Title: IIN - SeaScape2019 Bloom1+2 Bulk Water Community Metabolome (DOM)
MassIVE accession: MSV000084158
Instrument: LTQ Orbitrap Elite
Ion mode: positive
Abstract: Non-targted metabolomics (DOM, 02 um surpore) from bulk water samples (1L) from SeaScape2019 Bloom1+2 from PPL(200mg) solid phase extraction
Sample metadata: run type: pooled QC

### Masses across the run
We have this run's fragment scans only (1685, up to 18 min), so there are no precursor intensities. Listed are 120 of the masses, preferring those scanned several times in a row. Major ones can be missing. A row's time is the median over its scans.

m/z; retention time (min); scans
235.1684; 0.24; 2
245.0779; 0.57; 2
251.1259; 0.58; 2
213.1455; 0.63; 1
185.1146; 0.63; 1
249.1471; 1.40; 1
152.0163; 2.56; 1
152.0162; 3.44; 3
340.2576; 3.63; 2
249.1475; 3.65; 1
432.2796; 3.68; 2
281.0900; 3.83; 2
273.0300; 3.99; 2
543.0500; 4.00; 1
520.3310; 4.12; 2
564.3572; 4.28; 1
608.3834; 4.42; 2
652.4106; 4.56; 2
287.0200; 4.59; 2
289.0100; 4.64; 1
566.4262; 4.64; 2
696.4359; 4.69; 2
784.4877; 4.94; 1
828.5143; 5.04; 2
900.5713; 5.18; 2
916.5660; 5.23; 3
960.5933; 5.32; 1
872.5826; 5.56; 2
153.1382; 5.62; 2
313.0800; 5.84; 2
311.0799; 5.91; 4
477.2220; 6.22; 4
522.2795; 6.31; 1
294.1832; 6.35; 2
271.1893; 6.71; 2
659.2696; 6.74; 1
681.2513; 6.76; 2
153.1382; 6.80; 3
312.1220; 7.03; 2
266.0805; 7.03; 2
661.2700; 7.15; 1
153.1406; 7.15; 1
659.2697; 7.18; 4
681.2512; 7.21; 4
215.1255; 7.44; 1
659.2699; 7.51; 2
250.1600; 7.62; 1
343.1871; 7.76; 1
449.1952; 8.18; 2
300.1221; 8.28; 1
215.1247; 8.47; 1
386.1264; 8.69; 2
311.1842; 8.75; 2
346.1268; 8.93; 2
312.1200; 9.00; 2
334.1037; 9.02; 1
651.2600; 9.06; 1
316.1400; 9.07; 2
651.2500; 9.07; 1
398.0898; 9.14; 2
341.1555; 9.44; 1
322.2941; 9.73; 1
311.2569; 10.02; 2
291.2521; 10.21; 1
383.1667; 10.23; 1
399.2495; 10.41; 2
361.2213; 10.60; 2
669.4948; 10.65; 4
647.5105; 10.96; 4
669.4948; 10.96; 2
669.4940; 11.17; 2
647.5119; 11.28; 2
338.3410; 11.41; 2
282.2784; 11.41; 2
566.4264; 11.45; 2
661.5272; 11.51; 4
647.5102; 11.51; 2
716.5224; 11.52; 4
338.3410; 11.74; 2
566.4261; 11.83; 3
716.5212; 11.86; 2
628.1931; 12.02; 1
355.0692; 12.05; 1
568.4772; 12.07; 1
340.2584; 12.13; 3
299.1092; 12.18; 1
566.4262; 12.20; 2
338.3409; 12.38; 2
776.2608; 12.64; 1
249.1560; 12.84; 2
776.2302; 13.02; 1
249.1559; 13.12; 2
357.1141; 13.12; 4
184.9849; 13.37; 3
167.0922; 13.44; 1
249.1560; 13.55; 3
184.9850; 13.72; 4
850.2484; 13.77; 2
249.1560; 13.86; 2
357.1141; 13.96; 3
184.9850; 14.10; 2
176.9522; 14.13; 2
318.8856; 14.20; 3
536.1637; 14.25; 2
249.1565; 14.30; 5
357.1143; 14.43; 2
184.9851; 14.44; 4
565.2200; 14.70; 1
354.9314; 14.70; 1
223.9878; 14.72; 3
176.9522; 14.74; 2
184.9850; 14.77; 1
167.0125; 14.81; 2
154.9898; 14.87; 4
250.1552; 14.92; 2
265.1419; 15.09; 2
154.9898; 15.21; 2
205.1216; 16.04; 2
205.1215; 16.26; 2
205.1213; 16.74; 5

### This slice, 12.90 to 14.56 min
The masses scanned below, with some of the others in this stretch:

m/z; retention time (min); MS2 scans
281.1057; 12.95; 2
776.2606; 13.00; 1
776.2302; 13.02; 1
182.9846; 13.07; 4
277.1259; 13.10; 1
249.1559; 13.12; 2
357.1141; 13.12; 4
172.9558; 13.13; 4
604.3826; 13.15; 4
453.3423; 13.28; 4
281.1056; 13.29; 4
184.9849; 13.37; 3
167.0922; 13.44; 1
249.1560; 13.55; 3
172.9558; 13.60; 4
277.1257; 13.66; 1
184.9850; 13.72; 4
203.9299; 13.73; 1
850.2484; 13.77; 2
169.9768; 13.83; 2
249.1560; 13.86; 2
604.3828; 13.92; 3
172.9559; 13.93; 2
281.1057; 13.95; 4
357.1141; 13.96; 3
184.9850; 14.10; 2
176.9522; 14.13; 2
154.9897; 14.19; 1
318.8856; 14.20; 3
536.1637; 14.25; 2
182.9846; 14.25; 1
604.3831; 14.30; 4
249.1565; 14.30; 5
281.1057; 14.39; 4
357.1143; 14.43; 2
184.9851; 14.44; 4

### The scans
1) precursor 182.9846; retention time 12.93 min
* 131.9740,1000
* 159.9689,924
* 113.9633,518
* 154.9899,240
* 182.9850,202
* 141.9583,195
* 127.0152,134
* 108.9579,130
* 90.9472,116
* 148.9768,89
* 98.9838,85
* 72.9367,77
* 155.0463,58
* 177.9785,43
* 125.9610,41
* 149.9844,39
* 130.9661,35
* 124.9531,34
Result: Likely inorganic or metal-containing ion.

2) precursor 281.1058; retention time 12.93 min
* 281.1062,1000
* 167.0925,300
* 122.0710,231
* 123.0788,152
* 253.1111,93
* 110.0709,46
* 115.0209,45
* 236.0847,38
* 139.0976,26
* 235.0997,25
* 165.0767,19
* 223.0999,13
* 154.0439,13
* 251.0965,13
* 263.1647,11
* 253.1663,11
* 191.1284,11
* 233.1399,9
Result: Tentative composition C12H17N4O2S+.
Assigned peaks: m/z 110.0709 C5H8N3+ | m/z 115.0209 C5H7OS+ | m/z 122.0710 C6H8N3+ | m/z 123.0788 C6H9N3+• | m/z 139.0976 C6H11N4+ | m/z 154.0439 C6H8N3S+ | m/z 165.0767 C7H9N4O+ | m/z 167.0925 C7H11N4O+ | m/z 223.0999 C10H15N4S+ (loss of C2H2O2) | m/z 235.0997 C11H15N4S+ (loss of CH2O2) | m/z 236.0847 C11H14N3OS+ (loss of CH3NO) | m/z 251.0965 C11H15N4OS+ (loss of CH2O) | m/z 253.1111 C11H17N4OS+ (loss of CO) | m/z 281.1062 precursor

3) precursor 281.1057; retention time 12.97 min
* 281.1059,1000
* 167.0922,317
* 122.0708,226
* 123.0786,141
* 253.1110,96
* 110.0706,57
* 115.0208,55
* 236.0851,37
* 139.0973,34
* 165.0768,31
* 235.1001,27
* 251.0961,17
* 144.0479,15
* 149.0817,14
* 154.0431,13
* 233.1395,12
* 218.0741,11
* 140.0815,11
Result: Tentative composition C12H17N4O2S+.
Assigned peaks: m/z 110.0706 C5H8N3+ | m/z 115.0208 C5H7OS+ | m/z 122.0708 C6H8N3+ | m/z 123.0786 C6H9N3+• | m/z 139.0973 C6H11N4+ | m/z 144.0479 C6H10NOS+ | m/z 149.0817 C7H9N4+ | m/z 165.0768 C7H9N4O+ | m/z 167.0922 C7H11N4O+ | m/z 235.1001 C11H15N4S+ (loss of CH2O2) | m/z 236.0851 C11H14N3OS+ (loss of CH3NO) | m/z 251.0961 C11H15N4OS+ (loss of CH2O) | m/z 253.1110 C11H17N4OS+ (loss of CO) | m/z 281.1059 precursor

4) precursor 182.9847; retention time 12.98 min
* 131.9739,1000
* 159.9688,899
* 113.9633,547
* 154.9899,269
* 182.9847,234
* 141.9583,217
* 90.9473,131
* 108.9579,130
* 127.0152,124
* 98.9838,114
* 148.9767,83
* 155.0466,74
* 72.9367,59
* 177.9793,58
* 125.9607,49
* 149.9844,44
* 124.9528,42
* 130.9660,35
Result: Likely inorganic or metal-containing ion.

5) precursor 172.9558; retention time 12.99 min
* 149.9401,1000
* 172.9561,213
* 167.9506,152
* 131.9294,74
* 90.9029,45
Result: Likely inorganic or metal-containing ion.

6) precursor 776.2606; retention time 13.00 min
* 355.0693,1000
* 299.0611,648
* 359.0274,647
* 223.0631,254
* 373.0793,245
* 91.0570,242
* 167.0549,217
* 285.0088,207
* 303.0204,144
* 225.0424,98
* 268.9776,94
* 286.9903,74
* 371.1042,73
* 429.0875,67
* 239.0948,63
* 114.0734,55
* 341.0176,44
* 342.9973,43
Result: Likely siloxane background ion.

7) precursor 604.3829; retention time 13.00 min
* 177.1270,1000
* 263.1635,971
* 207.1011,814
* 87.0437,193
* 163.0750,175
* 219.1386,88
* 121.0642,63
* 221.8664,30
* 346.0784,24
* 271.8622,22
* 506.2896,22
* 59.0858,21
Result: Likely Cc1cc(CCC(=O)OCCOCCOCCOC(=O)CCc2cc(C)c(O)c(C(C)(C)C)c2)cc(C(C)(C)C)c1O (C34H50O8, [M+NH4]+). Likely class: Benzene and substituted derivatives.
Candidates for C34H50O8 [M+NH4]+, with the chance of each: Cc1cc(CCC(=O)OCCOCCOCCOC(=O)CCc2cc(C)c(O)c(C(C)(C)C)c2)cc(C(C)(C)C)c1O, p=0.84 | something else, p=0.16
Assigned peaks: m/z 87.0437 C4H7O2+ | m/z 121.0642 C8H9O+ | m/z 163.0750 C10H11O2+ | m/z 177.1270 C12H17O+ from *Cc1cc(C)c(O)c(C(C)(C)C)c1 | m/z 207.1011 C12H15O3+ | m/z 219.1386 C14H19O2+ from *C(=O)CCc1cc(C)c(O)c(C(C)(C)C)c1 | m/z 263.1635 C16H23O3+ from *CCOC(=O)CCc1cc(C)c(O)c(C(C)(C)C)c1

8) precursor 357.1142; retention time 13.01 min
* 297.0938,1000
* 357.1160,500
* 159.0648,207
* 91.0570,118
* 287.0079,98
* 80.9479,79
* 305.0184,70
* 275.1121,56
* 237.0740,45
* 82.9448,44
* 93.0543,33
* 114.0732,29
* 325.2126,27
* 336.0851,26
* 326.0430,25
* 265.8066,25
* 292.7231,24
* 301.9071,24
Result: Ion C14H22NaO9+, likely [M+Na]+ of C14H22O9; structure open. This scan alone may not settle the call.
Candidates for C14H22O9 [M+Na]+, with the chance of each: [2-acetyloxy-3-(2,3-diacetyloxypropoxy)propyl] acetate, CC(=O)OCC(COCC(COC(C)=O)OC(C)=O)OC(C)=O, p=0.33 | CC(=O)OCC(COC(C)=O)OC(COC(C)=O)COC(C)=O, p=0.10 | CC(=O)OCC(COC(C)=O)OCC(COC(C)=O)OC(C)=O, p=0.08 | CC(=O)OC(OC(C)=O)C(C)OC(C)C(OC(C)=O)OC(C)=O, p=0.03 | something else, p=0.46
Assigned peaks: m/z 159.0648 C7H11O4+ | m/z 275.1121 C12H19O7+ (loss of C2H3NaO2) | m/z 297.0938 C12H18NaO7+ (loss of C2H4O2) | m/z 357.1160 precursor

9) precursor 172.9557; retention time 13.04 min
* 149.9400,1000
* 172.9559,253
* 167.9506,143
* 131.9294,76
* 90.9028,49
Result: Likely inorganic or metal-containing ion.

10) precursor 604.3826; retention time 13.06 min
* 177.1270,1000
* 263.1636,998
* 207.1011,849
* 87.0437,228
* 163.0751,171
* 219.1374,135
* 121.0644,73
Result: Likely Cc1cc(CCC(=O)OCCOCCOCCOC(=O)CCc2cc(C)c(O)c(C(C)(C)C)c2)cc(C(C)(C)C)c1O (C34H50O8, [M+NH4]+). Likely class: Benzene and substituted derivatives.
Candidates for C34H50O8 [M+NH4]+, with the chance of each: Cc1cc(CCC(=O)OCCOCCOCCOC(=O)CCc2cc(C)c(O)c(C(C)(C)C)c2)cc(C(C)(C)C)c1O, p=0.85 | something else, p=0.15
Assigned peaks: m/z 87.0437 C4H7O2+ | m/z 121.0644 C8H9O+ | m/z 163.0751 C10H11O2+ | m/z 177.1270 C12H17O+ from *Cc1cc(C)c(O)c(C(C)(C)C)c1 | m/z 207.1011 C12H15O3+ | m/z 219.1374 C14H19O2+ from *C(=O)CCc1cc(C)c(O)c(C(C)(C)C)c1 | m/z 263.1636 C16H23O3+ from *CCOC(=O)CCc1cc(C)c(O)c(C(C)(C)C)c1

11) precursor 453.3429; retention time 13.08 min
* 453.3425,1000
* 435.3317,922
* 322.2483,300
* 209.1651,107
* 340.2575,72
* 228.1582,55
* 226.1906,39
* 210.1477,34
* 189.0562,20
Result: [M+H]+ of C24H44N4O4; best candidate, uncertain: O=C1CCCCCNC(=O)CCCCCNC(=O)CCCCCNC(=O)CCCCCN1.
Candidates for C24H44N4O4 [M+H]+, with the chance of each: O=C1CCCCCNC(=O)CCCCCNC(=O)CCCCCNC(=O)CCCCCN1, p=0.51 | something else, p=0.49
Assigned peaks: m/z 209.1651 C12H21N2O+ | m/z 226.1906 C12H24N3O+ | m/z 228.1582 C12H22NO3+ | m/z 322.2483 C18H32N3O2+ | m/z 340.2575 C18H34N3O3+ | m/z 435.3317 C24H43N4O3+ (loss of H2O) | m/z 453.3425 precursor

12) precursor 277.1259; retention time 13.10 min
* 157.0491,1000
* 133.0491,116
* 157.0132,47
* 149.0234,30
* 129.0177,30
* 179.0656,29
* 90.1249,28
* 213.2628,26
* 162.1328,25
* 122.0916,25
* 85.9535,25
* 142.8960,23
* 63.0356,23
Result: [M+H]+ of C12H20O7; probably Triethyl citrate, CCOC(=O)CC(O)(CC(=O)OCC)C(=O)OCC or a near isomer. Likely class: Carboxylic acids and derivatives.
Candidates for C12H20O7 [M+H]+, with the chance of each: Triethyl citrate, CCOC(=O)CC(O)(CC(=O)OCC)C(=O)OCC, p=0.45 | something else, p=0.55
Assigned peaks: m/z 133.0491 C5H9O4+ | m/z 157.0491 C7H9O4+

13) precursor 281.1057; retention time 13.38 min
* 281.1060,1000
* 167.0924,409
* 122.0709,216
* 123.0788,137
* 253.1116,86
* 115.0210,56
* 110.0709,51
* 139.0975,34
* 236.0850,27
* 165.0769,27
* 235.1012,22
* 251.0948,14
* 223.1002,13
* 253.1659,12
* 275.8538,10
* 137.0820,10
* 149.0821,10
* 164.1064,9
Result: Tentative composition C12H17N4O2S+.
Assigned peaks: m/z 110.0709 C5H8N3+ | m/z 115.0210 C5H7OS+ | m/z 122.0709 C6H8N3+ | m/z 123.0788 C6H9N3+• | m/z 139.0975 C6H11N4+ | m/z 165.0769 C7H9N4O+ | m/z 167.0924 C7H11N4O+ | m/z 235.1012 C11H15N4S+ (loss of CH2O2) | m/z 236.0850 C11H14N3OS+ (loss of CH3NO) | m/z 253.1116 C11H17N4OS+ (loss of CO) | m/z 281.1060 precursor

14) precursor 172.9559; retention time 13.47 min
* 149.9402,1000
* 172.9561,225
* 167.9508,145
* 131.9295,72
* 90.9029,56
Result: Likely inorganic or metal-containing ion.

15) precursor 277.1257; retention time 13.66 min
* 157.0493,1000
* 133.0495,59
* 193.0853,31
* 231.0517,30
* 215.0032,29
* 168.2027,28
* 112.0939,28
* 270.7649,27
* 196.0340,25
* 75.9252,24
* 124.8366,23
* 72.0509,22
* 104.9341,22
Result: [M+H]+ of C12H20O7; a weak lead is Triethyl citrate, CCOC(=O)CC(O)(CC(=O)OCC)C(=O)OCC or something close to it.
Candidates for C12H20O7 [M+H]+, with the chance of each: Triethyl citrate, CCOC(=O)CC(O)(CC(=O)OCC)C(=O)OCC, p=0.33 | something else, p=0.67
Assigned peaks: m/z 133.0495 C5H9O4+ | m/z 157.0493 C7H9O4+

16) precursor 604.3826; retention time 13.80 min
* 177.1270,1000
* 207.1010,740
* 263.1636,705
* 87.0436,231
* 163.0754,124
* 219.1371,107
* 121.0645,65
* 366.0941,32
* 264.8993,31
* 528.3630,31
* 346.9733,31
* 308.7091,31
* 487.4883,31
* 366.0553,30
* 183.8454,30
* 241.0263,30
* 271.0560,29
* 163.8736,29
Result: Likely Cc1cc(CCC(=O)OCCOCCOCCOC(=O)CCc2cc(C)c(O)c(C(C)(C)C)c2)cc(C(C)(C)C)c1O (C34H50O8, [M+NH4]+). Likely class: Benzene and substituted derivatives.
Candidates for C34H50O8 [M+NH4]+, with the chance of each: Cc1cc(CCC(=O)OCCOCCOCCOC(=O)CCc2cc(C)c(O)c(C(C)(C)C)c2)cc(C(C)(C)C)c1O, p=0.83 | something else, p=0.17
Assigned peaks: m/z 87.0436 C4H7O2+ | m/z 121.0645 C8H9O+ | m/z 163.0754 C10H11O2+ | m/z 177.1270 C12H17O+ from *Cc1cc(C)c(O)c(C(C)(C)C)c1 | m/z 207.1010 C12H15O3+ | m/z 219.1371 C14H19O2+ from *C(=O)CCc1cc(C)c(O)c(C(C)(C)C)c1 | m/z 263.1636 C16H23O3+ from *CCOC(=O)CCc1cc(C)c(O)c(C(C)(C)C)c1

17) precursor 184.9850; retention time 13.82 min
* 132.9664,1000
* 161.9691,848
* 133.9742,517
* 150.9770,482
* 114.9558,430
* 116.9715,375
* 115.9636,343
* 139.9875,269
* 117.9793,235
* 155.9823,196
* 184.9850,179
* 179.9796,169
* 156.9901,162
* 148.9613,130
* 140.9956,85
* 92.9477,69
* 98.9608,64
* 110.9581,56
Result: Likely inorganic or metal-containing ion.

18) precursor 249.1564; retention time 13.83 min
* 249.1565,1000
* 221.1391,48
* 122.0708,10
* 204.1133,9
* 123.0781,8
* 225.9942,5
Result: Ion C12H22N2NaO2+, likely [M+Na]+ of C12H22N2O2; structure open. This ion alone may not settle the call.
Assigned peaks: m/z 123.0781 C6H12NaO+ | m/z 249.1565 precursor

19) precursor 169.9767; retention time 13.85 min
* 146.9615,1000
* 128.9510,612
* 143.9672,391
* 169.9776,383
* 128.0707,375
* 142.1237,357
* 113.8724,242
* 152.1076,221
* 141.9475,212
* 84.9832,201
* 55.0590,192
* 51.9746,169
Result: No confident formula. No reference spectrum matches.

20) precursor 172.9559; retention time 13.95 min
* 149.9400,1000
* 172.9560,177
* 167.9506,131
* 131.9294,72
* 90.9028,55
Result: Likely inorganic or metal-containing ion.

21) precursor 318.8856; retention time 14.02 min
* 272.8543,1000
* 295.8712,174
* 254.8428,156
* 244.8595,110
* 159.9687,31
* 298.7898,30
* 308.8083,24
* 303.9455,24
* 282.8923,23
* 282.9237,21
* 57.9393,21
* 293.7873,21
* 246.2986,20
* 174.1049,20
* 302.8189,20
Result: Likely inorganic or metal-containing ion.

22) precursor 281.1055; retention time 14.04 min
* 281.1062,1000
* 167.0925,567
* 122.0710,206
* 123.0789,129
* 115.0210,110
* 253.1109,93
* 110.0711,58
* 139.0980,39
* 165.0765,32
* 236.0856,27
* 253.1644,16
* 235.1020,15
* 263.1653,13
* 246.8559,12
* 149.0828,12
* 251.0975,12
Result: Tentative composition C12H17N4O2S+.
Assigned peaks: m/z 110.0711 C5H8N3+ | m/z 115.0210 C5H7OS+ | m/z 122.0710 C6H8N3+ | m/z 123.0789 C6H9N3+• | m/z 139.0980 C6H11N4+ | m/z 165.0765 C7H9N4O+ | m/z 167.0925 C7H11N4O+ | m/z 236.0856 C11H14N3OS+ (loss of CH3NO) | m/z 253.1109 C11H17N4OS+ (loss of CO) | m/z 281.1062 precursor

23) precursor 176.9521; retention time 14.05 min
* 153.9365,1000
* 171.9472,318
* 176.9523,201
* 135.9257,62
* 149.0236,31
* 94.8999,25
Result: Likely inorganic or metal-containing ion.

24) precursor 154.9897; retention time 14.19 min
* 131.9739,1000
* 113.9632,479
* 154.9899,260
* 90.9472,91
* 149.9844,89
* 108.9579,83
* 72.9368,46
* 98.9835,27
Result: Likely inorganic or metal-containing ion.

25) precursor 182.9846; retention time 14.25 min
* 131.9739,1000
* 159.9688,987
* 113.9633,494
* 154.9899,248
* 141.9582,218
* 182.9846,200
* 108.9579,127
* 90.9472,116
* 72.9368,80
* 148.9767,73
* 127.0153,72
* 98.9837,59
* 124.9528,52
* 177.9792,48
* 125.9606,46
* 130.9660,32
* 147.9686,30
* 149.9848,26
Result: Likely inorganic or metal-containing ion.

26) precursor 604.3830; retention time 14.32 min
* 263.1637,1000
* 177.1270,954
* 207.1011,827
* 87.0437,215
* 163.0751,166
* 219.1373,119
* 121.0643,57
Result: Likely Cc1cc(CCC(=O)OCCOCCOCCOC(=O)CCc2cc(C)c(O)c(C(C)(C)C)c2)cc(C(C)(C)C)c1O (C34H50O8, [M+NH4]+). Likely class: Benzene and substituted derivatives.
Candidates for C34H50O8 [M+NH4]+, with the chance of each: Cc1cc(CCC(=O)OCCOCCOCCOC(=O)CCc2cc(C)c(O)c(C(C)(C)C)c2)cc(C(C)(C)C)c1O, p=0.85 | something else, p=0.15
Assigned peaks: m/z 87.0437 C4H7O2+ | m/z 121.0643 C8H9O+ | m/z 163.0751 C10H11O2+ | m/z 177.1270 C12H17O+ from *Cc1cc(C)c(O)c(C(C)(C)C)c1 | m/z 207.1011 C12H15O3+ | m/z 219.1373 C14H19O2+ from *C(=O)CCc1cc(C)c(O)c(C(C)(C)C)c1 | m/z 263.1637 C16H23O3+ from *CCOC(=O)CCc1cc(C)c(O)c(C(C)(C)C)c1

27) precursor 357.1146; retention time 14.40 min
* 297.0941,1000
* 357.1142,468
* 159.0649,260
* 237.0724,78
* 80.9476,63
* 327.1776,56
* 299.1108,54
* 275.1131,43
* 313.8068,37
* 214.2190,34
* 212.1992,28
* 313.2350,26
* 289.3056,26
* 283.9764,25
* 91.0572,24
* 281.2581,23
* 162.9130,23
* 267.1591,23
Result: Precursor loses C2H4O2 to 297.0941. Ranked ion formulas (unconfirmed): C20H21O4S+ 0.22. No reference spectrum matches.

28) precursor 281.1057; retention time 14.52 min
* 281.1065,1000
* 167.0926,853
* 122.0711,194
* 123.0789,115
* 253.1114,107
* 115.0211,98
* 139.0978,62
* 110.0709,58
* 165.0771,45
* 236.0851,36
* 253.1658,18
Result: Tentative composition C12H17N4O2S+.
Assigned peaks: m/z 110.0709 C5H8N3+ | m/z 115.0211 C5H7OS+ | m/z 122.0711 C6H8N3+ | m/z 123.0789 C6H9N3+• | m/z 139.0978 C6H11N4+ | m/z 165.0771 C7H9N4O+ | m/z 167.0926 C7H11N4O+ | m/z 236.0851 C11H14N3OS+ (loss of CH3NO) | m/z 253.1114 C11H17N4OS+ (loss of CO) | m/z 281.1065 precursor

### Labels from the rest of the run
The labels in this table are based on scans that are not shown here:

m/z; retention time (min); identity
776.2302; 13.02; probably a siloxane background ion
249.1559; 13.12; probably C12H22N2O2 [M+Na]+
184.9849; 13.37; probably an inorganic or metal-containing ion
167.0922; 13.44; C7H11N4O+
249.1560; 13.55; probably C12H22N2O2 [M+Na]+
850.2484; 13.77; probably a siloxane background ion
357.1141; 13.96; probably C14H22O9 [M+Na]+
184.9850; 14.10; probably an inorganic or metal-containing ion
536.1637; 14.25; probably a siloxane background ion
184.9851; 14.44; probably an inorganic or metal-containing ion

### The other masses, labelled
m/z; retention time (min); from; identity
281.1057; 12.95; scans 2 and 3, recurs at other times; tentatively C12H17N4O2S+ (perhaps background, or a peak's tail)
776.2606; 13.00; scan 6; probably a siloxane background ion
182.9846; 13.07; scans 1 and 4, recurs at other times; probably an inorganic or metal-containing ion (perhaps background, or a peak's tail)
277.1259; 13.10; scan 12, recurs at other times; likely Triethyl citrate or an isomer, C12H20O7 [M+H]+, usually a lab contaminant (perhaps background, or a peak's tail)
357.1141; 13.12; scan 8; probably C14H22O9 [M+Na]+
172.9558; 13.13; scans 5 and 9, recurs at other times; probably an inorganic or metal-containing ion (perhaps background, or a peak's tail)
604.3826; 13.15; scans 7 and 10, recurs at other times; likely Cc1cc(CCC(=O)OCCOCCOCCOC(=O)CCc2cc(C)c(O)c(C(C)(C)C)c2)cc(C(C)(C)C)c1O, C34H50O8 [M+NH4]+, usually a lab contaminant (perhaps background, or a peak's tail)
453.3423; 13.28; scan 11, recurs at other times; tentatively O=C1CCCCCNC(=O)CCCCCNC(=O)CCCCCNC(=O)CCCCCN1, C24H44N4O4 [M+H]+, usually a lab contaminant (perhaps background, or a peak's tail)
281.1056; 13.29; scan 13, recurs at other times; tentatively C12H17N4O2S+ (perhaps background, or a peak's tail)
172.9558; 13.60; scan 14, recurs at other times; probably an inorganic or metal-containing ion (perhaps background, or a peak's tail)
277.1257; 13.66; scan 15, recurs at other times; tentatively Triethyl citrate or an isomer, C12H20O7 [M+H]+, usually a lab contaminant (perhaps background, or a peak's tail)
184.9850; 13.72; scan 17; probably an inorganic or metal-containing ion
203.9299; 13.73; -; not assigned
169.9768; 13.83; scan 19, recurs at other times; not assigned (perhaps background, or a peak's tail)
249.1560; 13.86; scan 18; probably C12H22N2O2 [M+Na]+
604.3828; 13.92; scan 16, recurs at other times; likely Cc1cc(CCC(=O)OCCOCCOCCOC(=O)CCc2cc(C)c(O)c(C(C)(C)C)c2)cc(C(C)(C)C)c1O, C34H50O8 [M+NH4]+, usually a lab contaminant (perhaps background, or a peak's tail)
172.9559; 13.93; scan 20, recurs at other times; probably an inorganic or metal-containing ion (perhaps background, or a peak's tail)
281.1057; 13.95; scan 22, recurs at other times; tentatively C12H17N4O2S+ (perhaps background, or a peak's tail)
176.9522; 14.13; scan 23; probably an inorganic or metal-containing ion
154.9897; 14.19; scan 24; probably an inorganic or metal-containing ion
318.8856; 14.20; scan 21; probably an inorganic or metal-containing ion
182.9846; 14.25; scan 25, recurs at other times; probably an inorganic or metal-containing ion (perhaps background, or a peak's tail)
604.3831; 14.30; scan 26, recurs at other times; likely Cc1cc(CCC(=O)OCCOCCOCCOC(=O)CCc2cc(C)c(O)c(C(C)(C)C)c2)cc(C(C)(C)C)c1O, C34H50O8 [M+NH4]+, usually a lab contaminant (perhaps background, or a peak's tail)
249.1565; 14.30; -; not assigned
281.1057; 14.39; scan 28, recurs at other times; tentatively C12H17N4O2S+ (perhaps background, or a peak's tail)
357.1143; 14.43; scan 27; not assigned